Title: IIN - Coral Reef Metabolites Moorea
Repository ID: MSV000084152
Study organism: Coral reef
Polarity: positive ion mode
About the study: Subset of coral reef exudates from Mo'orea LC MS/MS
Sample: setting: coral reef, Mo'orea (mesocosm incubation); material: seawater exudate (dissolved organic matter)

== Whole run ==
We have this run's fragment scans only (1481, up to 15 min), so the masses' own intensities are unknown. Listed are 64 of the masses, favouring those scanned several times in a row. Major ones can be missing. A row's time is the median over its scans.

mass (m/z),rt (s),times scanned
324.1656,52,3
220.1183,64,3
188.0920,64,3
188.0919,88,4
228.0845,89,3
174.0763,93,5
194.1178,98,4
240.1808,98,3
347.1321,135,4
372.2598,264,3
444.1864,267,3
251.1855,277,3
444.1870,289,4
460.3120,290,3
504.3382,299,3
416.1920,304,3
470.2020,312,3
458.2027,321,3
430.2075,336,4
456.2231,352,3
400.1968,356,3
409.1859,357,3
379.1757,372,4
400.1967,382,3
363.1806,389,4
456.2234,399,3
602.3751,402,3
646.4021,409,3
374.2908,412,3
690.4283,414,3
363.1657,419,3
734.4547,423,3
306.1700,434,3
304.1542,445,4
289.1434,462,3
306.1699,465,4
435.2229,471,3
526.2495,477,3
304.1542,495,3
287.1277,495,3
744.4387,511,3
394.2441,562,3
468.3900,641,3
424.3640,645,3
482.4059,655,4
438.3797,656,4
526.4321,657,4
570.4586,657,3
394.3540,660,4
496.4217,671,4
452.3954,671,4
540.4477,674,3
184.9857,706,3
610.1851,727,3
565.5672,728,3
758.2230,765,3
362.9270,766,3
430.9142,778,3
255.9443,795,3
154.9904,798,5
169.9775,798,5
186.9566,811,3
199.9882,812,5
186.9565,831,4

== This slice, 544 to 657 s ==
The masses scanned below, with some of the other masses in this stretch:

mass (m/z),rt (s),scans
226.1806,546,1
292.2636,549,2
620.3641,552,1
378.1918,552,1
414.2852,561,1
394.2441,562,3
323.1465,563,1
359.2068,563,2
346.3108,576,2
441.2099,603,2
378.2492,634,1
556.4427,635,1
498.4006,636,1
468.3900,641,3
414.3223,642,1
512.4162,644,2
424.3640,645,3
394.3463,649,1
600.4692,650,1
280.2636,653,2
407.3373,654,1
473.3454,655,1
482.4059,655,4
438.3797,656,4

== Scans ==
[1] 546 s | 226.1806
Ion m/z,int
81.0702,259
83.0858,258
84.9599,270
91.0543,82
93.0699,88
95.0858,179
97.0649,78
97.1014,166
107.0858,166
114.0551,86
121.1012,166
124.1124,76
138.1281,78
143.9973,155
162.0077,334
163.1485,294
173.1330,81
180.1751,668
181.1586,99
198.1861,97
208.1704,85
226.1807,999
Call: Ion formula probably C13H24NO2+.
Assigned peaks: 226.1807 C13H24NO2+ precursor | 208.1704 C13H22NO+ (loss of H2O) | 198.1861 C12H24NO+ (loss of CO) | 181.1586 C12H21O+ (loss of CH3NO) | 180.1751 C12H22N+ (loss of CH2O2) | 173.1330 C13H17+ (loss of 2 H2O + NH3) | 163.1485 C12H19+ (loss of CH5NO2) | 138.1281 C9H16N+ (loss of C4H8O2) | 124.1124 C8H14N+ | 121.1012 C9H13+ | 114.0551 C5H8NO2+ | 107.0858 C8H11+ | 97.1014 C7H13+ | 97.0649 C6H9O+ | 95.0858 C7H11+ | 93.0699 C7H9+ | 91.0543 C7H7+ | 83.0858 C6H11+ | 81.0702 C6H9+

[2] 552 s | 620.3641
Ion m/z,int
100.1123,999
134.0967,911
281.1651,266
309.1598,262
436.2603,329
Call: Low-mass fragments fit 134.0967 C9H12N+, 100.1123 C6H14N+.

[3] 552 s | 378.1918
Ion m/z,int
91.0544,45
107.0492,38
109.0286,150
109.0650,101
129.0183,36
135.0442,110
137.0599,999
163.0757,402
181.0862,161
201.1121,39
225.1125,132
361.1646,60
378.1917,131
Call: [M+NH4]+ of C20H24O6; best candidate, uncertain: Dibenzo-18-crown-6, c1ccc2c(c1)OCCOCCOc1ccccc1OCCOCCO2. Likely class: Organooxygen compounds.
Assigned peaks: 378.1917 C20H28NO6+ precursor | 361.1646 C20H25O6+ (loss of NH3) | 225.1125 C12H17O4+ | 181.0862 C10H13O3+ | 163.0757 C10H11O2+ | 137.0599 C8H9O2+ | 135.0442 C8H7O2+ | 109.0650 C7H9O+ | 109.0286 C6H5O2+ | 91.0544 C7H7+
Ranked candidates for C20H24O6 [M+NH4]+: Dibenzo-18-crown-6, c1ccc2c(c1)OCCOCCOc1ccccc1OCCOCCO2: 69% | c1ccc2c(c1)OCCOCCOCCOc1ccccc1OCCO2: 7% | none of these: 24%

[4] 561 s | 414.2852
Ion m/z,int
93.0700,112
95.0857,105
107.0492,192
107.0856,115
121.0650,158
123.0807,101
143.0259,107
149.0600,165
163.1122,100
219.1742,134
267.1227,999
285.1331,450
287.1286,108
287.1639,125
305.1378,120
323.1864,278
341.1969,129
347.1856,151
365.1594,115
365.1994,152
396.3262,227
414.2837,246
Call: Ion formula C22H40NO6+; adduct and structure open. This scan alone may not settle the call.

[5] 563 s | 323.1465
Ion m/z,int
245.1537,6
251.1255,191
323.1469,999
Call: Ion formula probably C15H24NaO6+.
Assigned peaks: 323.1469 C15H24NaO6+ precursor | 251.1255 C12H20NaO4+ (loss of C3H4O2)

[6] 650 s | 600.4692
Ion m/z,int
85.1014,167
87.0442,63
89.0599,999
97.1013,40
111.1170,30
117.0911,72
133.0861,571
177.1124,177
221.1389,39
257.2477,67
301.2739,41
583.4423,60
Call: Tentatively CCCCCCCCCCOCC(C)OCC(C)OCCOCCOCCOCCOCCOCCOCCO or a related isomer (C30H62O10, [M+NH4]+). Likely class: Organooxygen compounds.
Assigned peaks: 583.4423 C30H63O10+ (loss of NH3) | 301.2739 C18H37O3+ | 257.2477 C16H33O2+ | 177.1124 C8H17O4+ | 133.0861 C6H13O3+ | 117.0911 C6H13O2+ | 89.0599 C4H9O2+ | 87.0442 C4H7O2+ | 85.1014 C6H13+

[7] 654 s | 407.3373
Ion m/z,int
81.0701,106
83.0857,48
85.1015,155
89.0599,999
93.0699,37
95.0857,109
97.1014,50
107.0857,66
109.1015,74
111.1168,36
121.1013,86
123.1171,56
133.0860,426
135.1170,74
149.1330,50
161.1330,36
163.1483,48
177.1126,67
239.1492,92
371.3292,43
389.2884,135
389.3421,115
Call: Tentatively Laureth-5, CCCCCCCCCCCCOCCOCCOCCOCCOCCO or a related isomer (C22H46O6, [M+H]+). Likely class: Organooxygen compounds.
Assigned peaks: 239.1492 C10H23O6+ | 163.1483 C12H19+ | 149.1330 C11H17+ | 135.1170 C10H15+ | 123.1171 C9H15+ | 121.1013 C9H13+ | 109.1015 C8H13+ | 107.0857 C8H11+ | 97.1014 C7H13+ | 95.0857 C7H11+ | 85.1015 C6H13+ | 83.0857 C6H11+ | 81.0701 C6H9+
Ranked candidates for C22H46O6 [M+H]+: Laureth-5, CCCCCCCCCCCCOCCOCCOCCOCCOCCO: 30% | none of these: 70%

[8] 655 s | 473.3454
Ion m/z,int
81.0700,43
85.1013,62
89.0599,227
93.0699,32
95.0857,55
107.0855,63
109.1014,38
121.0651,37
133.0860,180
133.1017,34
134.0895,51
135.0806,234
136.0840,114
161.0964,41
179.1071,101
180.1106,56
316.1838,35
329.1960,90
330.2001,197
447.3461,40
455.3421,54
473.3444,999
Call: Ion C24H50NaO7+, likely [M+Na]+ of C24H50O7; structure open. Likely class: Organooxygen compounds. This ion alone may not settle the call.
Assigned peaks: 473.3444 C24H50NaO7+ precursor | 179.1071 C11H15O2+ | 161.0964 C11H13O+ | 135.0806 C9H11O+ | 133.1017 C10H13+ | 121.0651 C8H9O+ | 109.1014 C8H13+ | 107.0855 C8H11+ | 95.0857 C7H11+ | 93.0699 C7H9+ | 85.1013 C6H13+ | 81.0700 C6H9+

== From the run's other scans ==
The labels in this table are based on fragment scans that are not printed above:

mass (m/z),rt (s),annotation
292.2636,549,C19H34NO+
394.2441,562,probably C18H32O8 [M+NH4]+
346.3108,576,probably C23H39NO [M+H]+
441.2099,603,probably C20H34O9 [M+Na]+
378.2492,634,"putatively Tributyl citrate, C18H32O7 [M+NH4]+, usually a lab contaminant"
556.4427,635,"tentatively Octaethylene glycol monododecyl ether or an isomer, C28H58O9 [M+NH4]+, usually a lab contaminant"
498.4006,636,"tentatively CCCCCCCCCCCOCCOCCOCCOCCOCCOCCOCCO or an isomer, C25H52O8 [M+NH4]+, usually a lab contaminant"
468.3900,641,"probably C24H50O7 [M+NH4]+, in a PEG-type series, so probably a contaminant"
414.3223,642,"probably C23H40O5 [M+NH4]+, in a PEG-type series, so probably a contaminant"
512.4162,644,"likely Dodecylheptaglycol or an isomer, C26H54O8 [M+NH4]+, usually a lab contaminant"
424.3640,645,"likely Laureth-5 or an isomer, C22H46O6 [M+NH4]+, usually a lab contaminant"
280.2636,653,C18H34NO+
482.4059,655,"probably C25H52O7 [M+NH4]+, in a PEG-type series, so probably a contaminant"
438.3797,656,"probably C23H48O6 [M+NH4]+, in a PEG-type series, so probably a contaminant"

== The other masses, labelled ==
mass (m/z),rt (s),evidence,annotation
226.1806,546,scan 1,tentatively C13H24NO2+
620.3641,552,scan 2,not assigned
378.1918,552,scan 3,"tentatively Dibenzo-18-crown-6, C20H24O6 [M+NH4]+, usually a lab contaminant"
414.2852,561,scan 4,probably C22H40NO6+
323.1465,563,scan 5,tentatively C15H24NaO6+
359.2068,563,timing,probably [M+H-H2O]+ of the molecule that gives 394.2441 (C18H32O8)
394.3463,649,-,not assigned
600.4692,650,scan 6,"tentatively CCCCCCCCCCOCC(C)OCC(C)OCCOCCOCCOCCOCCOCCOCCO or an isomer, C30H62O10 [M+NH4]+, usually a lab contaminant"
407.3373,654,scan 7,"tentatively Laureth-5 or an isomer, C22H46O6 [M+H]+, usually a lab contaminant"
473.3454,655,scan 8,probably C24H50O7 [M+Na]+

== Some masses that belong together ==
- At 562 s, 2 masses probably come from one molecule, C18H32O8: 394.2441 [M+NH4]+ and 359.2068 [M+H-H2O]+.